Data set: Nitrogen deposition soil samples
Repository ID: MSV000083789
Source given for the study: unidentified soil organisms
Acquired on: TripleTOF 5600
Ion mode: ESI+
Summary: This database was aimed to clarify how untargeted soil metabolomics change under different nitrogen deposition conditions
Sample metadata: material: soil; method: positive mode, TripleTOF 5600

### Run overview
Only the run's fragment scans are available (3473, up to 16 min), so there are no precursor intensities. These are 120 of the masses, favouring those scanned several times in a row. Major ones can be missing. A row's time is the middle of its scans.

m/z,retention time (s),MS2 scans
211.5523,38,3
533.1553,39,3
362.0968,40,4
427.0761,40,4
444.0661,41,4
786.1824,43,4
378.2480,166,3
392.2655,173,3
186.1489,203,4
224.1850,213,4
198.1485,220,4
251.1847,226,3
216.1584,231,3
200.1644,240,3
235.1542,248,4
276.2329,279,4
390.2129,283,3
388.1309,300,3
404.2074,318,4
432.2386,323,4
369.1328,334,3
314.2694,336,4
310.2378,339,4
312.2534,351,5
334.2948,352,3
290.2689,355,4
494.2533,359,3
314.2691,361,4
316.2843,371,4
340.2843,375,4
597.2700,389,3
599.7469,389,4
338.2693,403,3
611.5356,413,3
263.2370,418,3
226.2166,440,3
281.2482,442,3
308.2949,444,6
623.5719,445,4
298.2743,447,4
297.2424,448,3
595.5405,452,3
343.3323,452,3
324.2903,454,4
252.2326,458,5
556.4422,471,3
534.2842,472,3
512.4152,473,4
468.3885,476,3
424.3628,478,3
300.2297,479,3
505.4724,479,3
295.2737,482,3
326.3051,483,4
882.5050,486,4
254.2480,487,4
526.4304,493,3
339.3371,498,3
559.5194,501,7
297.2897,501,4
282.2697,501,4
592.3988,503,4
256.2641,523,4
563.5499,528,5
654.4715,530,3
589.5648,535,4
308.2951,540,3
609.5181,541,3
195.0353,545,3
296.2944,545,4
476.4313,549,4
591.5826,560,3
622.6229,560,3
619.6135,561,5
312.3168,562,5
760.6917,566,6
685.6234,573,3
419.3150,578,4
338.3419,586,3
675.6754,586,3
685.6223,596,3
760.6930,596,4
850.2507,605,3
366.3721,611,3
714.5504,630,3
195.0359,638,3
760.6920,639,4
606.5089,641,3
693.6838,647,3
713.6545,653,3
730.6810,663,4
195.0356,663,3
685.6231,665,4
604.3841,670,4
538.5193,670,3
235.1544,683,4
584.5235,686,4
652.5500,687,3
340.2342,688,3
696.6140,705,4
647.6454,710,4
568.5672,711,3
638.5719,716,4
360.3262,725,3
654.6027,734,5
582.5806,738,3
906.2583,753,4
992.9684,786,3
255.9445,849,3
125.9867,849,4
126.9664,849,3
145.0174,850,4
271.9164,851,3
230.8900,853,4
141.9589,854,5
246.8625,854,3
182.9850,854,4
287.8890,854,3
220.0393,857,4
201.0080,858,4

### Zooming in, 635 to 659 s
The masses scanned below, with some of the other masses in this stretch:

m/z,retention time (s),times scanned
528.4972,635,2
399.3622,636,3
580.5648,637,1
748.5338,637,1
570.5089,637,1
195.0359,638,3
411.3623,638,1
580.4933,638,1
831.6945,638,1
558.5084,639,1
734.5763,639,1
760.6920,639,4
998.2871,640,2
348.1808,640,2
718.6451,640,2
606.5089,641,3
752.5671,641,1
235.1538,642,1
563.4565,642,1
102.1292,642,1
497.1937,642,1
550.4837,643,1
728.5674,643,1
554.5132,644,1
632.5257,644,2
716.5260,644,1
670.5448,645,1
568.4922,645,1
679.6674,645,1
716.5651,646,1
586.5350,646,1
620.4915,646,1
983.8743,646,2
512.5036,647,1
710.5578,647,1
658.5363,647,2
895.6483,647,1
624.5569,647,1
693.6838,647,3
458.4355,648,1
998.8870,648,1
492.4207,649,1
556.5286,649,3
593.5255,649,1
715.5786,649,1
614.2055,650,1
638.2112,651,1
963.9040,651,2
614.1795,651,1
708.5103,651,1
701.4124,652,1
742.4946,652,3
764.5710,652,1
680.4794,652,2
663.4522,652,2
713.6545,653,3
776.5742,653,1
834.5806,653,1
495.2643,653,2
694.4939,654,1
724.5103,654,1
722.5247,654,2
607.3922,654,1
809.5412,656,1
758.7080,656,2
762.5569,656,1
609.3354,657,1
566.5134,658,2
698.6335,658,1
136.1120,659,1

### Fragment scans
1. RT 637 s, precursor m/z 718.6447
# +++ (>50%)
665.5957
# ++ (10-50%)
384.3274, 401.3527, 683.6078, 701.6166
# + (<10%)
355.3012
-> Likely formula C44H80N2O4 ([M+NH4]+, ion C44H84N3O4+). (p = 0.72).
Peak formulas, by exact mass: m/z 701.6166 C44H81N2O4+ loss of NH3; m/z 683.6078 C44H79N2O3+ loss of H2O + NH3; m/z 665.5957 C44H77N2O2+ loss of 2 H2O + NH3; m/z 401.3527 C26H45N2O+; m/z 384.3274 C26H42NO+; m/z 355.3012 C25H39O+

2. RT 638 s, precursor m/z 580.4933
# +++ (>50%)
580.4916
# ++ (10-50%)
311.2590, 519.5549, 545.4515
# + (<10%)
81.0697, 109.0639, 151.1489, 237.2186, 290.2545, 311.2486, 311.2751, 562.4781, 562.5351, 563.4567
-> Composition C33H67NNaO5+; not identified further. (p = 0.98). Likely class: Sphingolipids. This ion alone may not settle the call.
Peak formulas, by exact mass: m/z 580.4916 C33H67NNaO5+ (precursor); m/z 562.4781 C33H65NNaO4+ loss of H2O; m/z 311.2751 C23H35+; m/z 311.2590 C19H35O3+; m/z 237.2186 C14H30NaO+; m/z 151.1489 C11H19+; m/z 109.0639 C7H9O+; m/z 81.0697 C6H9+

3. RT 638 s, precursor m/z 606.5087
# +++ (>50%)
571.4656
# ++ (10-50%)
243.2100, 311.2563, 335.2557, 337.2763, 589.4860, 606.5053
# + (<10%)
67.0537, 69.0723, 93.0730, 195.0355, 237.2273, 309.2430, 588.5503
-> Composition C37H68NO5+; not identified further. This scan alone may not settle the call.

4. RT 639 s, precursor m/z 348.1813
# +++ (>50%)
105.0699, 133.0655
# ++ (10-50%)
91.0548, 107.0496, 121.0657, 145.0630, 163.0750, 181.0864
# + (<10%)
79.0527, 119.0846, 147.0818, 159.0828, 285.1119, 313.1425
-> Likely formula C19H22O5 ([M+NH4]+, ion C19H26NO5+). (p = 0.74).
Peak formulas, by exact mass: m/z 313.1425 C19H21O4+ loss of H2O + NH3; m/z 285.1119 C17H17O4+; m/z 181.0864 C10H13O3+; m/z 163.0750 C10H11O2+; m/z 133.0655 C9H9O+; m/z 121.0657 C8H9O+; m/z 119.0846 C9H11+; m/z 107.0496 C7H7O+; m/z 105.0699 C8H9+; m/z 91.0548 C7H7+
Candidates for C19H22O5 [M+NH4]+, with the chance of each: OCC(O)COc1ccc(Cc2ccc(OCC3CO3)cc2)cc1 (0.14); OCC(O)COc1ccccc1Cc1ccccc1OCC1CO1 (0.06); OCC(O)COc1ccccc1Cc1ccc(OCC2CO2)cc1 (0.05); other (0.75)

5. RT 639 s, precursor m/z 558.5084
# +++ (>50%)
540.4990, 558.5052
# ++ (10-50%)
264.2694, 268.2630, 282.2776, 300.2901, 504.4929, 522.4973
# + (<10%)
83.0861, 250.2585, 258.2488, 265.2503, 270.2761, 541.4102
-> Probably Cer 33:0;O4, C33H67NO5, as [M+H]+. (p = 0.86).
Peak formulas, by exact mass: m/z 558.5052 C33H68NO5+ (precursor); m/z 540.4990 C33H66NO4+ loss of H2O; m/z 300.2901 C18H38NO2+; m/z 282.2776 C18H36NO+; m/z 268.2630 C17H34NO+; m/z 264.2694 C18H34N+; m/z 83.0861 C6H11+

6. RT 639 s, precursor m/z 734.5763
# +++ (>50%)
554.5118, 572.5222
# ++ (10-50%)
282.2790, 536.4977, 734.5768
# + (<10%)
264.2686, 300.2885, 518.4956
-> Composition C40H80NO10+; not identified further. (p = 1.00). Likely class: Sphingolipids.
Peak formulas, by exact mass: m/z 734.5768 C40H80NO10+ (precursor); m/z 572.5222 C34H70NO5+; m/z 554.5118 C34H68NO4+; m/z 536.4977 C38H64O+•; m/z 300.2885 C18H38NO2+; m/z 282.2790 C18H36NO+; m/z 264.2686 C18H34N+

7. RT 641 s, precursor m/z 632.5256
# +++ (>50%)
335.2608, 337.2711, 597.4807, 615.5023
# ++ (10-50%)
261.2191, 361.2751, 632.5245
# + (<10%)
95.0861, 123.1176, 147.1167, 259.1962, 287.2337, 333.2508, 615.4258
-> Composition C39H70NO5+; not identified further.

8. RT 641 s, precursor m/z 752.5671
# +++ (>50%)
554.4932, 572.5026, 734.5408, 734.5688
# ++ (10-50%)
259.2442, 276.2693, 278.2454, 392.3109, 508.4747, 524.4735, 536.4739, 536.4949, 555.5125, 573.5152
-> Best ion formula, uncertain: C43H78NO9+. (p = 0.83).
Peak formulas, by exact mass: m/z 573.5152 C37H67NO3+•; m/z 572.5026 C37H66NO3+; m/z 555.5125 C38H67O2+; m/z 554.4932 C37H64NO2+; m/z 536.4949 C38H64O+•; m/z 508.4747 C32H62NO3+; m/z 276.2693 C19H34N+

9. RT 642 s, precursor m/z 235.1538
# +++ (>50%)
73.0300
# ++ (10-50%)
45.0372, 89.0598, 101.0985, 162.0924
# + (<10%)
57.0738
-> Composition C11H23O5+; not identified further. This scan alone may not settle the call. Some main peaks are unassigned, so the spectrum may be mixed.

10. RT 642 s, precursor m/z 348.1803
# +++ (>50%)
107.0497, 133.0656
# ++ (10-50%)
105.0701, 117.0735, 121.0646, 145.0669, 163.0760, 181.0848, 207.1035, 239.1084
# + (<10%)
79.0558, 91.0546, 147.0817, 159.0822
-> Likely formula C19H22O5 ([M+NH4]+, ion C19H26NO5+). (p = 0.74).
Peak formulas, by exact mass: m/z 239.1084 C16H15O2+; m/z 181.0848 C10H13O3+; m/z 163.0760 C10H11O2+; m/z 133.0656 C9H9O+; m/z 121.0646 C8H9O+; m/z 107.0497 C7H7O+; m/z 105.0701 C8H9+; m/z 91.0546 C7H7+
Candidates for C19H22O5 [M+NH4]+, with the chance of each: OCC(O)COc1ccc(Cc2ccc(OCC3CO3)cc2)cc1 (0.14); OCC(O)COc1ccccc1Cc1ccccc1OCC1CO1 (0.06); OCC(O)COc1ccccc1Cc1ccc(OCC2CO2)cc1 (0.05); other (0.75)

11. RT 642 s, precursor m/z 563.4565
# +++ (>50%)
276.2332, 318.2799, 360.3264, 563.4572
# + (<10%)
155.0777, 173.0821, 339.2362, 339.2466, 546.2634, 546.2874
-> Likely formula C37H58N2O2 ([M+H]+, ion C37H59N2O2+). (p = 0.96). Likely class: Benzene and substituted derivatives.
Peak formulas, by exact mass: m/z 563.4572 C37H59N2O2+ (precursor); m/z 360.3264 C24H42NO+; m/z 318.2799 C21H36NO+; m/z 276.2332 C18H30NO+
Candidates for C37H58N2O2 [M+H]+, with the chance of each: CCCCCCCCCCCC(=O)N(C(=O)Nc1c(C(C)C)cccc1C(C)C)c1c(C(C)C)cccc1C(C)C (in silico) (0.15); other (0.85)

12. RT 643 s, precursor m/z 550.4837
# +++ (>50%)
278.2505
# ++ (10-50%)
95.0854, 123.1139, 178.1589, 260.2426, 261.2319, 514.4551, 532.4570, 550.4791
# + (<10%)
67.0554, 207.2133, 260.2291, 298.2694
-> Best ion formula, uncertain: C32H65NNaO4+. This ion alone may not settle the call.

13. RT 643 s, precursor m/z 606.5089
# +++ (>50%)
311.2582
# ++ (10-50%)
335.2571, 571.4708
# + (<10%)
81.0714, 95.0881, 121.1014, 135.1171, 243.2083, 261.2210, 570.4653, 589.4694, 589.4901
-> Level 3: DG 16:1_18:3 | C37H64O5 | [M+NH4]+. Chain lengths come from the fragments; sn-positions and double-bond positions are open.
Peak formulas, by exact mass: m/z 571.4708 C37H63O4+ loss of H2O + NH3; m/z 335.2571 C21H35O3+; m/z 311.2582 C19H35O3+; m/z 261.2210 C18H29O+; m/z 135.1171 C10H15+; m/z 121.1014 C9H13+

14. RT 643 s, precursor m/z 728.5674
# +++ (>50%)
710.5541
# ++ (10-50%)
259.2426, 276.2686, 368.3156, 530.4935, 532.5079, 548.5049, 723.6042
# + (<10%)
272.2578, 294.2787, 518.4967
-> Likely formula C41H77NO9 ([M+H]+, ion C41H78NO9+). (p = 0.95). Likely class: Sphingolipids.
Peak formulas, by exact mass: m/z 710.5541 C41H76NO8+ loss of H2O; m/z 548.5049 C35H66NO3+; m/z 532.5079 C35H66NO2+; m/z 530.4935 C35H64NO2+; m/z 518.4967 C34H64NO2+; m/z 368.3156 C22H42NO3+; m/z 294.2787 C19H36NO+; m/z 276.2686 C19H34N+; m/z 272.2578 C16H34NO2+; m/z 259.2426 C19H31+

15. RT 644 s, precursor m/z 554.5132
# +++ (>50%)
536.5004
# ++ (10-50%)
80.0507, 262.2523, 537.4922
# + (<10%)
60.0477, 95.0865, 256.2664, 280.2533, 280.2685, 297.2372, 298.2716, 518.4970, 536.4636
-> Likely formula C34H67NO4 ([M+H]+, ion C34H68NO4+). This scan alone may not settle the call. (p = 0.84).
Peak formulas, by exact mass: m/z 536.5004 C34H66NO3+ loss of H2O; m/z 518.4970 C34H64NO2+ loss of 2 H2O; m/z 262.2523 C18H32N+; m/z 95.0865 C7H11+

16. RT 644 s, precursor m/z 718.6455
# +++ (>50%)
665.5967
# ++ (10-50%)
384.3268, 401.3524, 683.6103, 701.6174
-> Likely formula C44H80N2O4 ([M+NH4]+, ion C44H84N3O4+). (p = 0.72).
Peak formulas, by exact mass: m/z 701.6174 C44H81N2O4+ loss of NH3; m/z 683.6103 C44H79N2O3+ loss of H2O + NH3; m/z 665.5967 C44H77N2O2+ loss of 2 H2O + NH3; m/z 401.3524 C26H45N2O+; m/z 384.3268 C26H42NO+

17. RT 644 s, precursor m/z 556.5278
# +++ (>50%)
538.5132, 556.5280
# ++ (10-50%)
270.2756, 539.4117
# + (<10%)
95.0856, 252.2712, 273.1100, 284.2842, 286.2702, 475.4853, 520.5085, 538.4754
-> Composition C34H70NO4+; not identified further.

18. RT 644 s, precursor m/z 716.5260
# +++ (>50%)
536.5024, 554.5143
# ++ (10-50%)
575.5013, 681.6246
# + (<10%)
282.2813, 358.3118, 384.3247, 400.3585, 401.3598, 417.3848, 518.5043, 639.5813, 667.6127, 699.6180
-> Formula candidates: C46H70NO5+ 0.19; C39H75NO8P+ 0.09.

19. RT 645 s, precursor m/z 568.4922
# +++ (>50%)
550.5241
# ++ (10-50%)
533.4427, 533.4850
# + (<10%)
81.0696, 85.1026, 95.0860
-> Fragments with one fitting formula: 95.0860 C7H11+, 81.0696 C6H9+.

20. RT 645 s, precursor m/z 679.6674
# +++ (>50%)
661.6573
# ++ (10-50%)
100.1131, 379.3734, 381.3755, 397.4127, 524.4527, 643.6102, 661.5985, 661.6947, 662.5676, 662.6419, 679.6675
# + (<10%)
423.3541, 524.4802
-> Mass differences fit NH3 to 662.6419, H2O to 661.6573. Fragments with one fitting formula: 100.1131 C6H14N+.

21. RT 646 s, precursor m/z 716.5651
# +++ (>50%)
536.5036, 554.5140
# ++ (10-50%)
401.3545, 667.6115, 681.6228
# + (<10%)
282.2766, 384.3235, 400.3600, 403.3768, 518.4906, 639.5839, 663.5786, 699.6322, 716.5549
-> Likely formula C40H77NO9 ([M+H]+, ion C40H78NO9+). (p = 0.84). Likely class: Sphingolipids.
Peak formulas, by exact mass: m/z 554.5140 C34H68NO4+; m/z 536.5036 C34H66NO3+; m/z 518.4906 C34H64NO2+; m/z 403.3768 C24H51O4+

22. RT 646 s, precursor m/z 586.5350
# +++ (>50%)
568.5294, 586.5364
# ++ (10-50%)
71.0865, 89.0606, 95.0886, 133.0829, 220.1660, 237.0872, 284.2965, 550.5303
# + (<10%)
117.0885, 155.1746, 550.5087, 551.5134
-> Fragments with one fitting formula: 89.0606 C4H9O2+, 71.0865 C5H11+. Often a marker: 89.0606 (polyethylene glycol unit); isomers are possible.

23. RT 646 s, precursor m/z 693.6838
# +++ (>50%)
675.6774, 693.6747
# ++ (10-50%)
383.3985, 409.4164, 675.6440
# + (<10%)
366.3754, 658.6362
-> Formula candidates: C44H89N2O3+ 0.50.

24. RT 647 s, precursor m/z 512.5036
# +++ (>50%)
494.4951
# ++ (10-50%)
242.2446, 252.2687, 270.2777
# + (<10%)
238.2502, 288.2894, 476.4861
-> Likely formula C32H65NO3 ([M+H]+, ion C32H66NO3+). (p = 0.99). Likely class: Sphingolipids.
Peak formulas, by exact mass: m/z 494.4951 C32H64NO2+ loss of H2O; m/z 476.4861 C32H62NO+ loss of 2 H2O; m/z 288.2894 C17H38NO2+; m/z 270.2777 C17H36NO+; m/z 252.2687 C17H34N+

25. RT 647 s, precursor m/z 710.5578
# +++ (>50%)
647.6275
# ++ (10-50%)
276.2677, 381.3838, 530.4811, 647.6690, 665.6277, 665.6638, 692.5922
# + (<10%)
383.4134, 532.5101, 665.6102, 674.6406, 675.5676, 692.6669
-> Best ion formula, uncertain: C41H76NO8+. Some main peaks are unassigned, so the spectrum may be mixed.

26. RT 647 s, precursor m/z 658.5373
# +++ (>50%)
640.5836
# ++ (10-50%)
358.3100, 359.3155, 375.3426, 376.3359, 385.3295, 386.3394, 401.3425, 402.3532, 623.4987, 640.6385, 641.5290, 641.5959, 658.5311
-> Best ion formula, uncertain: C41H72NO5+. This scan alone may not settle the call.

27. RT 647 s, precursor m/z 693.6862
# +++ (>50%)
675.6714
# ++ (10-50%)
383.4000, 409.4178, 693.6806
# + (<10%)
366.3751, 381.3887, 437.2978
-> Likely formula C44H88N2O3 ([M+H]+, ion C44H89N2O3+).

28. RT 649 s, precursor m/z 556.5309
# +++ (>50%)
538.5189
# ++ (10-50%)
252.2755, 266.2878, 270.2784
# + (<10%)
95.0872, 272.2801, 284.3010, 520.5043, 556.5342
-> Probably Cer 34:0;O3, C34H69NO4, as [M+H]+. This scan alone may not settle the call. (p = 0.85).
Peak formulas, by exact mass: m/z 556.5342 C34H70NO4+ (precursor); m/z 538.5189 C34H68NO3+ loss of H2O; m/z 270.2784 C17H36NO+

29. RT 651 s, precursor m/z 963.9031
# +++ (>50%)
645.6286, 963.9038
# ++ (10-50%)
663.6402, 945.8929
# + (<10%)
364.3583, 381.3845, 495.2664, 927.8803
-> Mass differences fit H2O to 945.8929, 2 H2O to 927.8803.

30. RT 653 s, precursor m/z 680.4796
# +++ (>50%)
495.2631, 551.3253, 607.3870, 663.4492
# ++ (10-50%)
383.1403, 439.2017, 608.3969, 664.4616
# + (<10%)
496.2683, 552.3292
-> Composition C42H67NO4P+; not identified further. (p = 0.91). Likely class: Organic phosphoric acids and derivatives.
Peak formulas, by exact mass: m/z 664.4616 C42H65O4P+•; m/z 608.3969 C38H57O4P+•; m/z 551.3253 C34H48O4P+; m/z 495.2631 C30H40O4P+; m/z 439.2017 C26H32O4P+; m/z 383.1403 C22H24O4P+

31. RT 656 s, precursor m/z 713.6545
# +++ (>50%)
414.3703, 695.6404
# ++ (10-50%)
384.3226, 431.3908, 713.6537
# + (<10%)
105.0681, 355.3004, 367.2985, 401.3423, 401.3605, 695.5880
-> Best ion formula, uncertain: C46H85N2O3+. (p = 0.65).
Peak formulas, by exact mass: m/z 713.6537 C46H85N2O3+ (precursor); m/z 695.6404 C46H83N2O2+ loss of H2O; m/z 431.3908 C29H51O2+; m/z 401.3423 C27H45O2+; m/z 367.2985 C26H39O+; m/z 355.3004 C25H39O+

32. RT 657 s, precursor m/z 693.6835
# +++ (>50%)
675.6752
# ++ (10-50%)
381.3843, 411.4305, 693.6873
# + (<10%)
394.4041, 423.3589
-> Best ion formula, uncertain: C44H89N2O3+. (p = 0.68).
Peak formulas, by exact mass: m/z 693.6873 C44H89N2O3+ (precursor); m/z 675.6752 C44H87N2O2+ loss of H2O; m/z 411.4305 C26H55N2O+; m/z 394.4041 C26H52NO+; m/z 381.3843 C24H49N2O+

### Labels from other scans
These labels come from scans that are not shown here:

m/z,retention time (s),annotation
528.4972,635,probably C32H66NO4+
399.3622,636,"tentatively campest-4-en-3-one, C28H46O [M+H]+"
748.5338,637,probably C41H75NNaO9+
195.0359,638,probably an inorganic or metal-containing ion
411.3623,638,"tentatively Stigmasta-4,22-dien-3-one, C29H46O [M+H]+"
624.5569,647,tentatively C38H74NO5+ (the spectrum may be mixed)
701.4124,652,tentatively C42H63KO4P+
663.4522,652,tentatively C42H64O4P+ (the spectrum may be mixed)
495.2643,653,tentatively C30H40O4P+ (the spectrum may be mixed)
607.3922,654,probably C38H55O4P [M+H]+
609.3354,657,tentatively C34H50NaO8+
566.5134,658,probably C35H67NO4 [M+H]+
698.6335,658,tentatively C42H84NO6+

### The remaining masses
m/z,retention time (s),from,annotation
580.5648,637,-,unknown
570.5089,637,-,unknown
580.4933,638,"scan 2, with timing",probably [M+Na]+ of the molecule that gives 558.5084 (likely Cer 33:0;O4)
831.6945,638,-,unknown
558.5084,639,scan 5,"likely Cer 33:0;O4, C33H67NO5 [M+H]+"
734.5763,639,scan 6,C40H80NO10+
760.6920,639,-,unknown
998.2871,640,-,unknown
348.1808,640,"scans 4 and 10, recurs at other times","probably C19H22O5 [M+NH4]+ (perhaps background, or a peak's tail)"
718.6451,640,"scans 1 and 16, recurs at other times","probably C44H80N2O4 [M+NH4]+ (perhaps background, or a peak's tail)"
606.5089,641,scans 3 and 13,"DG 16:1_18:3, C37H64O5 [M+NH4]+"
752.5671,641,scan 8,tentatively C43H78NO9+
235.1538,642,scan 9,probably C11H23O5+ (the spectrum may be mixed)
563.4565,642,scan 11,probably C37H58N2O2 [M+H]+
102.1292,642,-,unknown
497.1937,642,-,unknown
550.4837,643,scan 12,tentatively C32H65NNaO4+
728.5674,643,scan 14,probably C41H77NO9 [M+H]+
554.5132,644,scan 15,probably C34H67NO4 [M+H]+
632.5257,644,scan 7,probably C39H70NO5+
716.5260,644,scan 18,unknown
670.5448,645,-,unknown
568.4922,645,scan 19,unknown
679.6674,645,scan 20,unknown
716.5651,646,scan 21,probably C40H77NO9 [M+H]+
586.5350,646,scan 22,unknown
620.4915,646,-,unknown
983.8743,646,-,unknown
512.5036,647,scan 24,probably C32H65NO3 [M+H]+
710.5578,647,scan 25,tentatively C41H76NO8+ (the spectrum may be mixed)
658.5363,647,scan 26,tentatively C41H72NO5+
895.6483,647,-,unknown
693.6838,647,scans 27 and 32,probably C44H88N2O3 [M+H]+
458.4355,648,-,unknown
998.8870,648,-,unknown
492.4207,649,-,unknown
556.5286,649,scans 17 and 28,"likely Cer 34:0;O3, C34H69NO4 [M+H]+"
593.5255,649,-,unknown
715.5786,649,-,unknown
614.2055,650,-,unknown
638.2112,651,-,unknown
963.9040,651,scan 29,unknown
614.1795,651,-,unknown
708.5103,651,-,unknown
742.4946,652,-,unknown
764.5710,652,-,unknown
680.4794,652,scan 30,C42H67NO4P+
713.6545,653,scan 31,tentatively C46H85N2O3+
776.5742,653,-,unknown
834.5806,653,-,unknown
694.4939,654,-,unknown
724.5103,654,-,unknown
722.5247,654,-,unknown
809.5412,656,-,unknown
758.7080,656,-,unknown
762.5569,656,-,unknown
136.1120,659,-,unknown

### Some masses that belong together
- At 639 s, 2 masses probably come from one molecule, likely Cer 33:0;O4 (C33H67NO5): 558.5084 [M+H]+ and 580.4933 [M+Na]+.